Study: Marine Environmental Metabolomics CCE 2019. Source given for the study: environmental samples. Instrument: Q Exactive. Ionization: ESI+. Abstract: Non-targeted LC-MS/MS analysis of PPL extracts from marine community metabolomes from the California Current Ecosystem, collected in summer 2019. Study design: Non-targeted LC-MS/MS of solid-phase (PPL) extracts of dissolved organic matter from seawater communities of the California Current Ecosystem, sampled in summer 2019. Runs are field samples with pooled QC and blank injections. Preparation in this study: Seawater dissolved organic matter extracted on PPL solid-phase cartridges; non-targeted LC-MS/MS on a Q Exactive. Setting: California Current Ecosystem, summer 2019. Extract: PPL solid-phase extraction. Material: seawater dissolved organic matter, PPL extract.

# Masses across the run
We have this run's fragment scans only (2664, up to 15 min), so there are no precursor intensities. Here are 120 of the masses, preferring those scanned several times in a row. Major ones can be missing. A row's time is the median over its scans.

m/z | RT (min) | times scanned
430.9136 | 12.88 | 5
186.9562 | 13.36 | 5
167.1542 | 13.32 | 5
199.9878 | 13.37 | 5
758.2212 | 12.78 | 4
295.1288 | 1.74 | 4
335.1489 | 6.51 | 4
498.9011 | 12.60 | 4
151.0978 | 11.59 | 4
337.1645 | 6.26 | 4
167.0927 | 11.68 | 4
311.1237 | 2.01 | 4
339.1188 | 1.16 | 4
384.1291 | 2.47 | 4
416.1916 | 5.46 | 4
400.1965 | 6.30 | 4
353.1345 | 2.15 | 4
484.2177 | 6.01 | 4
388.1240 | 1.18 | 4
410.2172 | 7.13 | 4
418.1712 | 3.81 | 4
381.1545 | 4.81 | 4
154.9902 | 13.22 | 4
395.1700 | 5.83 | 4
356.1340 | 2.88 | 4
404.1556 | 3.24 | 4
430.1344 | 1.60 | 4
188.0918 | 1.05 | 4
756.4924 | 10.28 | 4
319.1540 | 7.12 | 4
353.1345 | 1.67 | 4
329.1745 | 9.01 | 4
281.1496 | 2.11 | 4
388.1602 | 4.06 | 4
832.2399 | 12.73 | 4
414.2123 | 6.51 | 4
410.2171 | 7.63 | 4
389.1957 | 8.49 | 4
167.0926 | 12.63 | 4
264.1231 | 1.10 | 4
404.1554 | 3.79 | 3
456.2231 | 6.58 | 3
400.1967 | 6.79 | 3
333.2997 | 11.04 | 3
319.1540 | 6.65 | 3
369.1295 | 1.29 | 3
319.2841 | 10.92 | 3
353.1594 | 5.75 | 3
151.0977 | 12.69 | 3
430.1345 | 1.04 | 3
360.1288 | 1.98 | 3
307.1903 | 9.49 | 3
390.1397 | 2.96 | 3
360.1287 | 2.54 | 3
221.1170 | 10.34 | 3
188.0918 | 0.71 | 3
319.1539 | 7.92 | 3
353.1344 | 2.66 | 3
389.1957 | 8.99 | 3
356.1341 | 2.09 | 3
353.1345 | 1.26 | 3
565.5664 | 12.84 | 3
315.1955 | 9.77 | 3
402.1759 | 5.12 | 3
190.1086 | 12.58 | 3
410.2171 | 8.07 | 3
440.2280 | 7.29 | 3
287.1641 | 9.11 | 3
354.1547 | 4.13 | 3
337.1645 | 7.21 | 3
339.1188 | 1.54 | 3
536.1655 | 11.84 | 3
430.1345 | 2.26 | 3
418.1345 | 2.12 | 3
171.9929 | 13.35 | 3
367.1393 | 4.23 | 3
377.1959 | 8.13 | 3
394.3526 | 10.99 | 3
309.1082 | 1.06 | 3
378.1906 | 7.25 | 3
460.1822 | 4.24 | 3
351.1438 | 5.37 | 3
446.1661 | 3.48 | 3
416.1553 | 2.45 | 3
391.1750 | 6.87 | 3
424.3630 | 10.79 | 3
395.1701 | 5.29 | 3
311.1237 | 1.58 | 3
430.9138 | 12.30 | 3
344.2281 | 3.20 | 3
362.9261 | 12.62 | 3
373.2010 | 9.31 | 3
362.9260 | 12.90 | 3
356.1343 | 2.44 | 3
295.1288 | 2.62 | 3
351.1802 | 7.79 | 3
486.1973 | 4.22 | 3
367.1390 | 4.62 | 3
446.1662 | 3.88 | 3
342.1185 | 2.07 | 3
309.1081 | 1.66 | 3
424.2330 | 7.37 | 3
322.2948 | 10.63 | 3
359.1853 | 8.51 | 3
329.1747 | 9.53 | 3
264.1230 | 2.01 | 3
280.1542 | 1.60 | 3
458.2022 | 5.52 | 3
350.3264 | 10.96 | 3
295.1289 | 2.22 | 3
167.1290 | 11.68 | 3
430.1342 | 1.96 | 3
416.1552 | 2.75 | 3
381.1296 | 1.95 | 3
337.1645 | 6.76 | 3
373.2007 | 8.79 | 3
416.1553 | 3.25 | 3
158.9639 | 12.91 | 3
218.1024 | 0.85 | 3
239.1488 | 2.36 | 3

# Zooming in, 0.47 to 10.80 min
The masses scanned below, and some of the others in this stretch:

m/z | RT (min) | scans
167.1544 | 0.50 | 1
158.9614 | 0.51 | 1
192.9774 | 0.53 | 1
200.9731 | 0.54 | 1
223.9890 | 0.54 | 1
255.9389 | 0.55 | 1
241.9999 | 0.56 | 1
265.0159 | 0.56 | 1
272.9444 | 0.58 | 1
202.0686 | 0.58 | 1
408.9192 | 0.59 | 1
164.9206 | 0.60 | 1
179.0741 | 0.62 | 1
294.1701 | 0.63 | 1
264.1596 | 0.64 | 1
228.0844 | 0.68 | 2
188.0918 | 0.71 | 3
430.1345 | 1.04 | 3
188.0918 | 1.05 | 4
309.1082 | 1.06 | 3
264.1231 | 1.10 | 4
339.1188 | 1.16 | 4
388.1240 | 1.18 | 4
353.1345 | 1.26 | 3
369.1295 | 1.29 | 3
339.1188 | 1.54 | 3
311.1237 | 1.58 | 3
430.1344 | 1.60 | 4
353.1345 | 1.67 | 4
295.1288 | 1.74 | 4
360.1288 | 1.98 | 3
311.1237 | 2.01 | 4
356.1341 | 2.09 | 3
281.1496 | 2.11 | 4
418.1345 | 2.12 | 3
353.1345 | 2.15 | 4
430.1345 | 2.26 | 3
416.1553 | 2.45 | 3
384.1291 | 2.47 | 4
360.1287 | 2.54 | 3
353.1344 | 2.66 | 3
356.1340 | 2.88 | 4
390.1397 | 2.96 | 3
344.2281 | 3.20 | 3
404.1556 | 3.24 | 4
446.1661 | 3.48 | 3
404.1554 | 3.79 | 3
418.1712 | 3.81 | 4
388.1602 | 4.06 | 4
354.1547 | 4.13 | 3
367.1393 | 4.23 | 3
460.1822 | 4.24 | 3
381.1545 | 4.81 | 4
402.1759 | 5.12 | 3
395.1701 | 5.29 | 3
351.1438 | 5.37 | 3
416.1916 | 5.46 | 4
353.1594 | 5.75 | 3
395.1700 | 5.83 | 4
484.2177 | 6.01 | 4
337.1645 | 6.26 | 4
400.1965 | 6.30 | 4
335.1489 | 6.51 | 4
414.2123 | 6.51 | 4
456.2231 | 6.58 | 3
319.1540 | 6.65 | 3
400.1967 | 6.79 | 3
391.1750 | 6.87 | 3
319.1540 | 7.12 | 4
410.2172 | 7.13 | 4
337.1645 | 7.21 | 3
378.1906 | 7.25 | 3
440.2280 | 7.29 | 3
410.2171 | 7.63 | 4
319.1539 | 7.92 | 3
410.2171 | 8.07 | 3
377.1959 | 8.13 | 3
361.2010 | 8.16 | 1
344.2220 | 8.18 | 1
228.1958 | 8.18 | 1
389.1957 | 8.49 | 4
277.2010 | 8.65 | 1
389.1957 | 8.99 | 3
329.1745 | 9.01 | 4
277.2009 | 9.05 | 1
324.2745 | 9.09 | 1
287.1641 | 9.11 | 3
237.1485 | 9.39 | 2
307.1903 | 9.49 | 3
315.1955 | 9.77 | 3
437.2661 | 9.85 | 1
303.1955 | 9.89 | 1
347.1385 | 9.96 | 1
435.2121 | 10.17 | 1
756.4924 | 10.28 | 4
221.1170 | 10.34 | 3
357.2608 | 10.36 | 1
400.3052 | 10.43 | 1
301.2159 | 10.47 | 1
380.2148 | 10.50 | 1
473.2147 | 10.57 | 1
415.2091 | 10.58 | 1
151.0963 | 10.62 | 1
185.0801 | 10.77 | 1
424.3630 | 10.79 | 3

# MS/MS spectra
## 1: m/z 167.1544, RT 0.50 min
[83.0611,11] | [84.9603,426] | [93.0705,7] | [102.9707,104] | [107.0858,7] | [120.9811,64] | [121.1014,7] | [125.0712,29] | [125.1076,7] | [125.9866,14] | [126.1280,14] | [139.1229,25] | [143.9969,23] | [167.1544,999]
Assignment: Likely inorganic or metal-containing ion. This scan alone may not settle the call.

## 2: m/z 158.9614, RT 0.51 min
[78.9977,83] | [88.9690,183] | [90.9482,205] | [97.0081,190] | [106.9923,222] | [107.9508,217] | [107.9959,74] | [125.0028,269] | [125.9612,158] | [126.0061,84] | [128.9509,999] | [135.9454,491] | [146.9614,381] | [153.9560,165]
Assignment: Likely salt cluster ion.

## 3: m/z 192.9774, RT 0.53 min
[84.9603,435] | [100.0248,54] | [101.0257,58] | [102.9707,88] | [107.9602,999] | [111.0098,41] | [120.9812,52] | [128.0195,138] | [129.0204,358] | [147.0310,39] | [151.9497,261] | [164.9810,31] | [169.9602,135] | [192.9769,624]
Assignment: Reads as calcium adduct ion (CaC3H4N3O3Na+).

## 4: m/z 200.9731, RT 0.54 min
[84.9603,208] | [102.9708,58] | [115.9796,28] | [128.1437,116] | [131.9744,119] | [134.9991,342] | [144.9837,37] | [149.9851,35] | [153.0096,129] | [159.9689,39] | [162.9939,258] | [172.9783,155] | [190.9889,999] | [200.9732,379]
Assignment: Reads as calcium adduct ion (CaC8H3NO3+).

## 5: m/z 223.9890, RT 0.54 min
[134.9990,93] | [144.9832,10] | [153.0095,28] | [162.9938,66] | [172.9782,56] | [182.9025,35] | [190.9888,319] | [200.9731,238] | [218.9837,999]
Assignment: Likely metal adduct ion.

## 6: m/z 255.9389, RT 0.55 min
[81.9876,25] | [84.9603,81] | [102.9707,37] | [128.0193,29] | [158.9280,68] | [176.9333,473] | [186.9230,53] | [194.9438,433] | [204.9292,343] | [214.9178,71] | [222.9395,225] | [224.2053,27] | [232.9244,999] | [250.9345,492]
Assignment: Likely inorganic or metal-containing ion.

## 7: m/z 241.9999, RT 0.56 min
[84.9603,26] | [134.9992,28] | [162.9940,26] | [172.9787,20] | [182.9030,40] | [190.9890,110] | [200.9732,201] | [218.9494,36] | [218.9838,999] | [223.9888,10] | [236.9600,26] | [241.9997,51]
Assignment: Likely inorganic or metal-containing ion.

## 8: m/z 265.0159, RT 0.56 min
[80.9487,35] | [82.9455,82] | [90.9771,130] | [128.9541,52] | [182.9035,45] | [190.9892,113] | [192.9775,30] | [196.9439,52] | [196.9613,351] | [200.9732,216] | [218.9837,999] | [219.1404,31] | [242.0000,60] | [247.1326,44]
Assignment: Likely metal adduct ion.

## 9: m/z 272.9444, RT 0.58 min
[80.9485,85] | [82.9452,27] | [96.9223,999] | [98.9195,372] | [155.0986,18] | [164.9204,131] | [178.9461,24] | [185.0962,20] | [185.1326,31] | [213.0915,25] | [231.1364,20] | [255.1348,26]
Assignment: Likely inorganic or metal-containing ion.

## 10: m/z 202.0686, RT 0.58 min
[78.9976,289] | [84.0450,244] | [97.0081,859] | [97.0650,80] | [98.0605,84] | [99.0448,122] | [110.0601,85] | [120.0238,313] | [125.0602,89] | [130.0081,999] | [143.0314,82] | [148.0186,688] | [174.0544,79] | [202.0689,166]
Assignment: The ion is C6H13NNaO5+. This scan alone may not settle the call. Much of the strong signal is not assigned to this ion.

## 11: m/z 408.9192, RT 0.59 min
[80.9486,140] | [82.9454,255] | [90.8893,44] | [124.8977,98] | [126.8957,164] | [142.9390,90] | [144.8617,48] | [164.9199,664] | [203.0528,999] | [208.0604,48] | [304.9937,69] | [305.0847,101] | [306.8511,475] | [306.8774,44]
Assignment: Likely inorganic or metal-containing ion.

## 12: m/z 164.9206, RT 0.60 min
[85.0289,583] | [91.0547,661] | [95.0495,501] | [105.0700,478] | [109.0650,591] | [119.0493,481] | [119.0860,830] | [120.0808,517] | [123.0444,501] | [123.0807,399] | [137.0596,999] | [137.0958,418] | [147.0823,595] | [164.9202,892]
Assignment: No annotation.

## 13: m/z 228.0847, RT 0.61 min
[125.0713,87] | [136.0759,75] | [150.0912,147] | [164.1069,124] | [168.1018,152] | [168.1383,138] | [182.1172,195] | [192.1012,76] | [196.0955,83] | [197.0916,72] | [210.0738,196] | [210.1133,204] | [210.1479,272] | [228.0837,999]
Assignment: The ion is C8H15NNaO5+. This scan alone may not settle the call.

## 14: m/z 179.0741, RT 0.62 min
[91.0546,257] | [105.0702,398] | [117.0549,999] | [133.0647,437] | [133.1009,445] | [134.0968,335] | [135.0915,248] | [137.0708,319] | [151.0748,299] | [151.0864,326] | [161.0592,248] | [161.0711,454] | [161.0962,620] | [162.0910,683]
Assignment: Small ions: 117.0549 C5H9O3+.

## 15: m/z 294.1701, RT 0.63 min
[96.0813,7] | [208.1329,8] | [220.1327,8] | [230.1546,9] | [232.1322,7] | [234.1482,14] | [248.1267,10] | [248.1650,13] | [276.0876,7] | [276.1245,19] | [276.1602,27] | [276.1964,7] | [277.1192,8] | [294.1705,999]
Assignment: The ion is C16H24NO4+. This scan alone may not settle the call.

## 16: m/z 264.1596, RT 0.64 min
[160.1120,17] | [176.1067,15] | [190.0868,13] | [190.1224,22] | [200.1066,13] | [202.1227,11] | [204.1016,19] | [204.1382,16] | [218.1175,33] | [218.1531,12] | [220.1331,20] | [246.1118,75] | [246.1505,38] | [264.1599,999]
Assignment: The ion is C15H22NO3+.
Fragment ions: 264.1599 = C15H22NO3+ (precursor); 246.1505 = C15H20NO2+ (H2O lost); 220.1331 = C13H18NO2+ (C2H4O lost); 218.1175 = C13H16NO2+ (C2H6O lost); 204.1382 = C13H18NO+ (C2H4O2 lost); 204.1016 = C12H14NO2+ (C3H8O lost); 202.1227 = C13H16NO+ (C2H6O2 lost); 200.1066 = C13H14NO+; 190.1224 = C12H16NO+ (C3H6O2 lost); 190.0868 = C11H12NO2+ (C4H10O lost); 176.1067 = C11H14NO+ (C4H8O2 lost); 160.1120 = C11H14N+ (C4H8O3 lost)

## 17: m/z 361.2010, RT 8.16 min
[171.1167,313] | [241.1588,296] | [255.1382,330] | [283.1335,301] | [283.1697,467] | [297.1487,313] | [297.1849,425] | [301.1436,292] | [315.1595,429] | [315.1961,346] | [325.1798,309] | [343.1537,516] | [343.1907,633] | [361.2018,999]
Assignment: The ion is C21H29O5+.
Fragment ions: 361.2018 = C21H29O5+ (precursor); 343.1907 = C21H27O4+ (H2O lost); 325.1798 = C21H25O3+ (2 H2O lost); 315.1961 = C20H27O3+ (CH2O2 lost); 315.1595 = C19H23O4+ (C2H6O lost); 301.1436 = C18H21O4+ (C3H8O lost); 297.1849 = C20H25O2+ (CH2O2 + H2O lost); 297.1487 = C19H21O3+; 283.1697 = C19H23O2+ (C2H6O3 lost); 283.1335 = C18H19O3+; 255.1382 = C17H19O2+ (C4H10O3 lost); 241.1588 = C17H21O+ (C4H8O4 lost); 171.1167 = C13H15+ (C8H14O5 lost)

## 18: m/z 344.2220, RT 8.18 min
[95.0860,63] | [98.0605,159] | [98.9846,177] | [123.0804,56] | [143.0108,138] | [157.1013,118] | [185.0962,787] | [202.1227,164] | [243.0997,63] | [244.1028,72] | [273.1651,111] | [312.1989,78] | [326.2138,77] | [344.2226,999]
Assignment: Likely formula C21H29NO3 ([M+H]+, ion C21H30NO3+).
Fragment ions: 344.2226 = C21H30NO3+ (precursor); 273.1651 = C21H21+; 202.1227 = C13H16NO+ (C8H14O2 lost); 185.0962 = C13H13O+ (C8H17NO2 lost); 123.0804 = C8H11O+; 98.0605 = C5H8NO+; 95.0860 = C7H11+

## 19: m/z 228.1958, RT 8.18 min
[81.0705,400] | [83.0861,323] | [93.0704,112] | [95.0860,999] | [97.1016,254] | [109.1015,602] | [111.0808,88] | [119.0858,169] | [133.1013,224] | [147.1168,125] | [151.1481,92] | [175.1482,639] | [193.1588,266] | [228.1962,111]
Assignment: The ion is C13H26NO2+. Likely class: Fatty Acyls.
Fragment ions: 228.1962 = C13H26NO2+ (precursor); 193.1588 = C13H21O+ (H2O + NH3 lost); 175.1482 = C13H19+ (2 H2O + NH3 lost); 151.1481 = C11H19+ (C2H7NO2 lost); 147.1168 = C11H15+; 133.1013 = C10H13+; 119.0858 = C9H11+; 111.0808 = C7H11O+ (C6H15NO lost); 109.1015 = C8H13+ (C5H13NO2 lost); 97.1016 = C7H13+ (C6H13NO2 lost); 95.0860 = C7H11+ (C6H15NO2 lost); 93.0704 = C7H9+; 83.0861 = C6H11+ (C7H15NO2 lost); 81.0705 = C6H9+ (C7H17NO2 lost)

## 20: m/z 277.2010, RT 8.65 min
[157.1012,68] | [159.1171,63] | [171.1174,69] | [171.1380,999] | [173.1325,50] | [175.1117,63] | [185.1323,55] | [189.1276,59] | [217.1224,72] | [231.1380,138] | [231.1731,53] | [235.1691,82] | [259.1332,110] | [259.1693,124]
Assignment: Likely formula C14H28O5 ([M+H]+, ion C14H29O5+).
Structure candidates for C14H28O5 [M+H]+, most likely first: 2-[2-(2-hydroxyethoxy)ethoxy]ethyl octanoate, CCCCCCCC(=O)OCCOCCOCCO, p=0.18; none of these, p=0.82
Fragment ions: 189.1276 = C13H17O+; 175.1117 = C12H15O+; 173.1325 = C13H17+; 171.1380 = C10H19O2+ (C4H10O3 lost); 159.1171 = C12H15+

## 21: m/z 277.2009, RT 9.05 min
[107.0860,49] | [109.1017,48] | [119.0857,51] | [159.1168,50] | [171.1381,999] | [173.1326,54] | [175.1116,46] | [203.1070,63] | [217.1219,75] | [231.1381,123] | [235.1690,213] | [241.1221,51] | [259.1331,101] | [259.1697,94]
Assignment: Likely formula C14H28O5 ([M+H]+, ion C14H29O5+).
Structure candidates for C14H28O5 [M+H]+, most likely first: 2-[2-(2-hydroxyethoxy)ethoxy]ethyl octanoate, CCCCCCCC(=O)OCCOCCOCCO, p=0.18; none of these, p=0.82
Fragment ions: 175.1116 = C12H15O+; 173.1326 = C13H17+; 171.1381 = C10H19O2+ (C4H10O3 lost); 159.1168 = C12H15+; 119.0857 = C9H11+; 109.1017 = C8H13+; 107.0860 = C8H11+

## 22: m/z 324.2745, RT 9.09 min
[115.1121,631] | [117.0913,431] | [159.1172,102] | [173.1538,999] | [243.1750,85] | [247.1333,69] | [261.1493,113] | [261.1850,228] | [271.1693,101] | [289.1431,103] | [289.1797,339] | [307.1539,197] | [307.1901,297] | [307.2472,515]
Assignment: Likely formula C16H34O5 ([M+NH4]+, ion C16H38NO5+). Likely class: Organooxygen compounds.
Structure candidates for C16H34O5 [M+NH4]+, most likely first: CCCCOCC(C)OCC(C)OCC(C)OCC(C)O, p=0.09; 3-[3-[3-(3-butoxypropoxy)propoxy]propoxy]propan-1-ol, CCCCOCCCOCCCOCCCOCCCO, p=0.08; none of these, p=0.83
Fragment ions: 173.1538 = C10H21O2+; 159.1172 = C12H15+; 117.0913 = C6H13O2+; 115.1121 = C7H15O+

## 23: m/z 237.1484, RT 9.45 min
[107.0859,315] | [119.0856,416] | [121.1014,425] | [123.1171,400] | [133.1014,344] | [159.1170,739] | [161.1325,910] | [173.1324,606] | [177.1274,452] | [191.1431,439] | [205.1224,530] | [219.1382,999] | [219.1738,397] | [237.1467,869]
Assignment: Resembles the [M+H]+ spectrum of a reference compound (CC1=C(CCC(C)CC(=O)O)C2(C)CCCC(C)(C)C2C(=O)C1, m/z 321.2424); the precursor differs by -C6H12. So [M+H]+ of C14H20O3. Treat the relationship as a lead only.
Fragment ions: 237.1467 = C14H21O3+ (precursor); 219.1382 = C14H19O2+ (H2O lost); 191.1431 = C13H19O+ (CH2O2 lost); 177.1274 = C12H17O+ (C2H4O2 lost); 173.1324 = C13H17+ (CH2O2 + H2O lost); 161.1325 = C12H17+ (C2H4O3 lost); 159.1170 = C12H15+ (C2H6O3 lost); 133.1014 = C10H13+ (C4H8O3 lost); 123.1171 = C9H15+ (C5H6O3 lost); 121.1014 = C9H13+ (C5H8O3 lost); 119.0856 = C9H11+ (C5H10O3 lost); 107.0859 = C8H11+ (C6H10O3 lost)

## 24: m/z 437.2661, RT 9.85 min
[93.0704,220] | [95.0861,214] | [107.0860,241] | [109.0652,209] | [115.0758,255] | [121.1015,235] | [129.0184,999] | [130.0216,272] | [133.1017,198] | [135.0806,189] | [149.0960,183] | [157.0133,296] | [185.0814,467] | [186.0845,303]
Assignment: Small ions: 149.0960 C10H13O+, 135.0806 C9H11O+, 133.1017 C10H13+, 129.0184 C5H5O4+, 121.1015 C9H13+, 115.0758 C6H11O2+, 109.0652 C7H9O+, 107.0860 C8H11+, 95.0861 C7H11+, 93.0704 C7H9+.

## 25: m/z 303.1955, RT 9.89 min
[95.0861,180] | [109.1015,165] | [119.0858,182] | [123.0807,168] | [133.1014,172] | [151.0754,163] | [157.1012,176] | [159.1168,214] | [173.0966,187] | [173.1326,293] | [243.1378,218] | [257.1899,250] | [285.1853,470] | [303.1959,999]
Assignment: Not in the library, but it fragments like parthenolide (C=C1C(=O)OC2C1CCC(C)=CCCC1(C)OC21) offset by +54.0470 = +C4H6. Formula C19H26O3, [M+H]+. The formula is firmer than the structure.
Fragment ions: 303.1959 = C19H27O3+ (precursor); 285.1853 = C19H25O2+ (H2O lost); 257.1899 = C18H25O+ (CH2O2 lost); 243.1378 = C16H19O2+ (C3H8O lost); 173.1326 = C13H17+ (C6H10O3 lost); 159.1168 = C12H15+ (C7H12O3 lost); 151.0754 = C9H11O2+ (C10H16O lost); 133.1014 = C10H13+ (C9H14O3 lost); 123.0807 = C8H11O+ (C11H16O2 lost); 119.0858 = C9H11+ (C10H16O3 lost); 109.1015 = C8H13+ (C11H14O3 lost); 95.0861 = C7H11+

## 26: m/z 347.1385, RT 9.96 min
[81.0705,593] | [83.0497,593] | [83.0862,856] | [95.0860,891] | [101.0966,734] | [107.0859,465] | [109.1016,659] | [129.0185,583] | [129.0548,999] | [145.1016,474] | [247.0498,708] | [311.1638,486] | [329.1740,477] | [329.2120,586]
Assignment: Tentative formulas, best first: C12H29O7P2+ 0.56; C13H23N4O5S+ 0.10. Top candidate: [M+H]+ of C12H28O7P2. If C12H29O7P2+: peaks explained: 247.0498 C6H17O6P2+, 129.0548 C6H9O3+, 129.0185 C5H5O4+, 109.1016 C8H13+, 107.0859 C8H11+, 101.0966 C6H13O+, 95.0860 C7H11+, 83.0862 C6H11+, 83.0497 C5H7O+, 81.0705 C6H9+.

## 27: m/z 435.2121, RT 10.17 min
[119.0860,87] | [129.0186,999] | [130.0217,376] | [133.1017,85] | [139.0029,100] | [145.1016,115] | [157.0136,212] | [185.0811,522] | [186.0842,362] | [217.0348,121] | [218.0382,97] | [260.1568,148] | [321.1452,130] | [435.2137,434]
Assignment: Small ions: 157.0136 C6H5O5+, 133.1017 C10H13+, 129.0186 C5H5O4+, 119.0860 C9H11+.

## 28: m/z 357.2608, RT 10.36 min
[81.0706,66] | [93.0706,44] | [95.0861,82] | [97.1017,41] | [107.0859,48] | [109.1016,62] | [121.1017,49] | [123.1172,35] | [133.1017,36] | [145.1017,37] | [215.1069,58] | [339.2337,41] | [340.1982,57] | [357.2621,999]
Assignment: Likely formula C18H38O5 ([M+Na]+, ion C18H38NaO5+). Likely class: Organooxygen compounds. This ion alone may not settle the call.
Fragment ions: 357.2621 = C18H38NaO5+ (precursor); 133.1017 = C10H13+; 123.1172 = C9H15+; 121.1017 = C9H13+; 109.1016 = C8H13+; 107.0859 = C8H11+; 97.1017 = C7H13+; 95.0861 = C7H11+; 93.0706 = C7H9+; 81.0706 = C6H9+

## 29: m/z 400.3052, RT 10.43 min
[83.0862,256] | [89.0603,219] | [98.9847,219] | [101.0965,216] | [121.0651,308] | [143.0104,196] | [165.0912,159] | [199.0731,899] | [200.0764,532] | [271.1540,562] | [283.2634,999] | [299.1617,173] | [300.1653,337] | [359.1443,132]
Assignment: Likely formula C22H38O5 ([M+NH4]+, ion C22H42NO5+). Likely class: Benzene and substituted derivatives.
Structure candidates for C22H38O5 [M+NH4]+, most likely first: Triton X-45(n=4), CC(C)(C)CC(C)(C)c1ccc(OCCOCCOCCOCCO)cc1, p=0.44; none of these, p=0.56
Fragment ions: 283.2634 = C18H35O2+ (C4H7NO3 lost); 271.1540 = C14H23O5+ (C8H19N lost); 165.0912 = C10H13O2+; 121.0651 = C8H9O+; 101.0965 = C6H13O+; 83.0862 = C6H11+

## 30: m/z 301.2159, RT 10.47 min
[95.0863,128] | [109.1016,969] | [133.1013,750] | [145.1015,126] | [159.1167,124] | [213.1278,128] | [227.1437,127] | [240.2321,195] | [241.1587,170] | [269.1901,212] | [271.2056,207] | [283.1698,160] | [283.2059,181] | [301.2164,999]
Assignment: The ion is C20H29O2+.
Fragment ions: 301.2164 = C20H29O2+ (precursor); 283.2059 = C20H27O+ (H2O lost); 271.2056 = C19H27O+ (CH2O lost); 269.1901 = C19H25O+ (CH4O lost); 241.1587 = C17H21O+ (C3H8O lost); 227.1437 = C16H19O+ (C4H10O lost); 213.1278 = C15H17O+ (C5H12O lost); 159.1167 = C12H15+ (C8H14O2 lost); 133.1013 = C10H13+ (C10H16O2 lost); 109.1016 = C8H13+ (C12H16O2 lost); 95.0863 = C7H11+

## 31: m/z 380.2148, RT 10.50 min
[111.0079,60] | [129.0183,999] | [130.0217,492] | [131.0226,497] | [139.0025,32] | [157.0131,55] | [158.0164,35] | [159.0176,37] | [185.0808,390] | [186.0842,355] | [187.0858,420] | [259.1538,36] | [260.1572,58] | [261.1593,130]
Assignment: Small ions: 129.0183 C5H5O4+, 111.0079 C5H3O3+.

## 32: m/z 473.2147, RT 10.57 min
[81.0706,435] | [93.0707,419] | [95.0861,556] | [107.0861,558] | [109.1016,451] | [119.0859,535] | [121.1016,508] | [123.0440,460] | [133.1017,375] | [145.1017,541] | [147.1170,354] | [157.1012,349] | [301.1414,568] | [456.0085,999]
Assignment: Best ion formula, uncertain: C24H34NaO8+.
Fragment ions: 301.1414 = C16H22NaO4+ (C8H12O4 lost); 147.1170 = C11H15+; 133.1017 = C10H13+; 123.0440 = C7H7O2+; 121.1016 = C9H13+; 119.0859 = C9H11+; 109.1016 = C8H13+; 107.0861 = C8H11+; 95.0861 = C7H11+; 93.0707 = C7H9+; 81.0706 = C6H9+

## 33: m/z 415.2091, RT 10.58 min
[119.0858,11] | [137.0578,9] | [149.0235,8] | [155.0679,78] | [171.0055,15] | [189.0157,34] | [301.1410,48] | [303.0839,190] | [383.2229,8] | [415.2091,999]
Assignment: Likely formula C22H32O6 ([M+Na]+, ion C22H32NaO6+).
Structure candidates for C22H32O6 [M+Na]+, most likely first: CCCCCCCCOC(=O)c1ccccc1C(=O)OCCCCCC(=O)O (in silico), p=0.16; none of these, p=0.84
Fragment ions: 415.2091 = C22H32NaO6+ (precursor); 303.0839 = C14H16NaO6+ (C8H16 lost); 301.1410 = C16H22NaO4+ (C6H10O2 lost); 189.0157 = C8H6NaO4+; 155.0679 = C6H12NaO3+; 149.0235 = C8H5O3+; 137.0578 = C6H10NaO2+; 119.0858 = C9H11+

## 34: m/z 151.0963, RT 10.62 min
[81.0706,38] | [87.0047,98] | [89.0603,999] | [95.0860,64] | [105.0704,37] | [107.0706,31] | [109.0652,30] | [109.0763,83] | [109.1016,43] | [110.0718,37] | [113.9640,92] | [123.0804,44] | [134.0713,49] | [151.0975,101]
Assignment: The ion is C6H15O4+. Likely class: Organooxygen compounds. Possibly formed in the source.
Fragment ions: 151.0975 = C6H15O4+ (precursor); 89.0603 = C4H9O2+ (C2H6O2 lost)

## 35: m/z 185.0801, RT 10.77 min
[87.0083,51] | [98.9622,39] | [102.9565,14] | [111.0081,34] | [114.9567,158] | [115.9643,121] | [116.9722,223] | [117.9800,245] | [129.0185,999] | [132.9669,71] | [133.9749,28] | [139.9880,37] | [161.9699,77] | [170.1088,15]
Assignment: Neutral losses: C4H8 to 129.0185. Small ions: 129.0185 C5H5O4+, 87.0083 C3H3O3+.

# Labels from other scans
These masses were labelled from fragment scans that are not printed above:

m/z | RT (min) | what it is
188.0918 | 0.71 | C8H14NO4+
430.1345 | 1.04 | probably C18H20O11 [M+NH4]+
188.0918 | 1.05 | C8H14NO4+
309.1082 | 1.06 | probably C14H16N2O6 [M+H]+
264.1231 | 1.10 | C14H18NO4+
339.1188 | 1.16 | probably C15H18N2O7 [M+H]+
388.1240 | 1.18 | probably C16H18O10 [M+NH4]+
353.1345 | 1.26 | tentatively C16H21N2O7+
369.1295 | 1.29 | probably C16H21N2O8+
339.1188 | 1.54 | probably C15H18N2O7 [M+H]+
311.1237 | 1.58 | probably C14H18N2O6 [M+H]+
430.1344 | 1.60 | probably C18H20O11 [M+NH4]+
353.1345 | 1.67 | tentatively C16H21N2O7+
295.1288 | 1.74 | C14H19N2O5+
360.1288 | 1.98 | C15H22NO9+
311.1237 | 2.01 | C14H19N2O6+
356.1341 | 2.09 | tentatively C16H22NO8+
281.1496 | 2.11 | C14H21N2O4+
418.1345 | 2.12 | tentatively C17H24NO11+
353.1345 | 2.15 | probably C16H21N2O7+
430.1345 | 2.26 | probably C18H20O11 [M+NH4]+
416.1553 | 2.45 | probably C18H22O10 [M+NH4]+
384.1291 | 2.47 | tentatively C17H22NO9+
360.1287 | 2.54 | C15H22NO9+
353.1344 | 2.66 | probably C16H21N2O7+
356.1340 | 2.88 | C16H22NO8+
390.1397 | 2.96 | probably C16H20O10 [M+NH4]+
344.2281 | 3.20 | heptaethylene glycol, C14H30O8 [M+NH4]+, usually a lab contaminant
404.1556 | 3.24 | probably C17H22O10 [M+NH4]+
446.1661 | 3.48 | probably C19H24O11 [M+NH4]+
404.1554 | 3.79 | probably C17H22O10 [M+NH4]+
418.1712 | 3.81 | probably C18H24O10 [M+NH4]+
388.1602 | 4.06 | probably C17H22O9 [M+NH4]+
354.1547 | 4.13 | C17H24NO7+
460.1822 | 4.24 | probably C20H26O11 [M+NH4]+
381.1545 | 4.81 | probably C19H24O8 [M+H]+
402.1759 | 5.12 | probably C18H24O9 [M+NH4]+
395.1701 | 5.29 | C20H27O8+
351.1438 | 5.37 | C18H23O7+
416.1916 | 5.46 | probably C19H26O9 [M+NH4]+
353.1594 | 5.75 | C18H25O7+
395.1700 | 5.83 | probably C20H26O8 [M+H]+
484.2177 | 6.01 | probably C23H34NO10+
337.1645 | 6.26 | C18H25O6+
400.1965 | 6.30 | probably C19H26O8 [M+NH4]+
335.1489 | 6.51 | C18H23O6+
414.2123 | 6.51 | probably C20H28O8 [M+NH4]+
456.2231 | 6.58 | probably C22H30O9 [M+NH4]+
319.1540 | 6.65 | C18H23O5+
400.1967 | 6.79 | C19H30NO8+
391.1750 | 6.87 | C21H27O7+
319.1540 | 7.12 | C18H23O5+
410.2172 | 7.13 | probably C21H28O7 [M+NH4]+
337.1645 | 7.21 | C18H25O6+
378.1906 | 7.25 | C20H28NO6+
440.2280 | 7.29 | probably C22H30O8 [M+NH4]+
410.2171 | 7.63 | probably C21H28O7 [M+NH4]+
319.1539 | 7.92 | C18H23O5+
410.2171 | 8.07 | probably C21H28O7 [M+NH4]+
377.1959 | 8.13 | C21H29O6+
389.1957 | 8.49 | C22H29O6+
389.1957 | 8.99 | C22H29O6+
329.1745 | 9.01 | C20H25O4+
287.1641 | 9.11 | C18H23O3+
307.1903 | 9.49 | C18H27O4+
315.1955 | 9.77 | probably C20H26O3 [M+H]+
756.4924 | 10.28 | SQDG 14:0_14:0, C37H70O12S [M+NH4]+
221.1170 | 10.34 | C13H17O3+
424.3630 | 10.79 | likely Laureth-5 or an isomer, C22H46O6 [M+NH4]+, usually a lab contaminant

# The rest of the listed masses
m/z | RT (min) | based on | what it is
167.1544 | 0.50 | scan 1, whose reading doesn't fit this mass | unknown
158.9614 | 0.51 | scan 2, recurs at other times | probably a salt cluster ion (perhaps background, or a peak's tail)
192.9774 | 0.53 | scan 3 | probably a calcium adduct ion
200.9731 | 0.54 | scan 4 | probably a calcium adduct ion
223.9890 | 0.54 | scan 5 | probably a metal adduct ion
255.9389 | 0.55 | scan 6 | probably an inorganic or metal-containing ion
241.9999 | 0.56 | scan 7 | probably an inorganic or metal-containing ion
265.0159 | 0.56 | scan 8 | probably a metal adduct ion
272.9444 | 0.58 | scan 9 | probably an inorganic or metal-containing ion
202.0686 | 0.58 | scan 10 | probably C6H13NNaO5+ (the spectrum may be mixed)
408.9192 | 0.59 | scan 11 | probably an inorganic or metal-containing ion
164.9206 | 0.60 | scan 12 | unknown
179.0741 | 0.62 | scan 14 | unknown
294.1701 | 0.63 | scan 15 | probably C16H24NO4+
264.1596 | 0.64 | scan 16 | C15H22NO3+
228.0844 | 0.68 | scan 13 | probably C8H15NNaO5+
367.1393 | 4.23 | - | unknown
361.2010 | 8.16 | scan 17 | C21H29O5+
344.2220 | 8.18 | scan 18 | probably C21H29NO3 [M+H]+
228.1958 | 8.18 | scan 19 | C13H26NO2+
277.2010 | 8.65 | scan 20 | probably C14H28O5 [M+H]+
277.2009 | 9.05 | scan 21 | probably C14H28O5 [M+H]+
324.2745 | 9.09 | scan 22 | probably C16H34O5 [M+NH4]+
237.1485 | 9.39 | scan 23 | probably C14H20O3 [M+H]+
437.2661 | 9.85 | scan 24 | unknown
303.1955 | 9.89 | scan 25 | probably C19H26O3 [M+H]+
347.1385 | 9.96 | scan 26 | unknown
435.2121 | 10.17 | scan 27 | unknown
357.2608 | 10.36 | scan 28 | probably C18H38O5 [M+Na]+
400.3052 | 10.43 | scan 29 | probably C22H38O5 [M+NH4]+
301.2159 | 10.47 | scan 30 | C20H29O2+
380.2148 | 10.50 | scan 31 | unknown
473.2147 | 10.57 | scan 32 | tentatively C24H34NaO8+
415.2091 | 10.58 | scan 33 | probably C22H32O6 [M+Na]+
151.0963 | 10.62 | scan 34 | C6H15O4+
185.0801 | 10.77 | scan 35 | unknown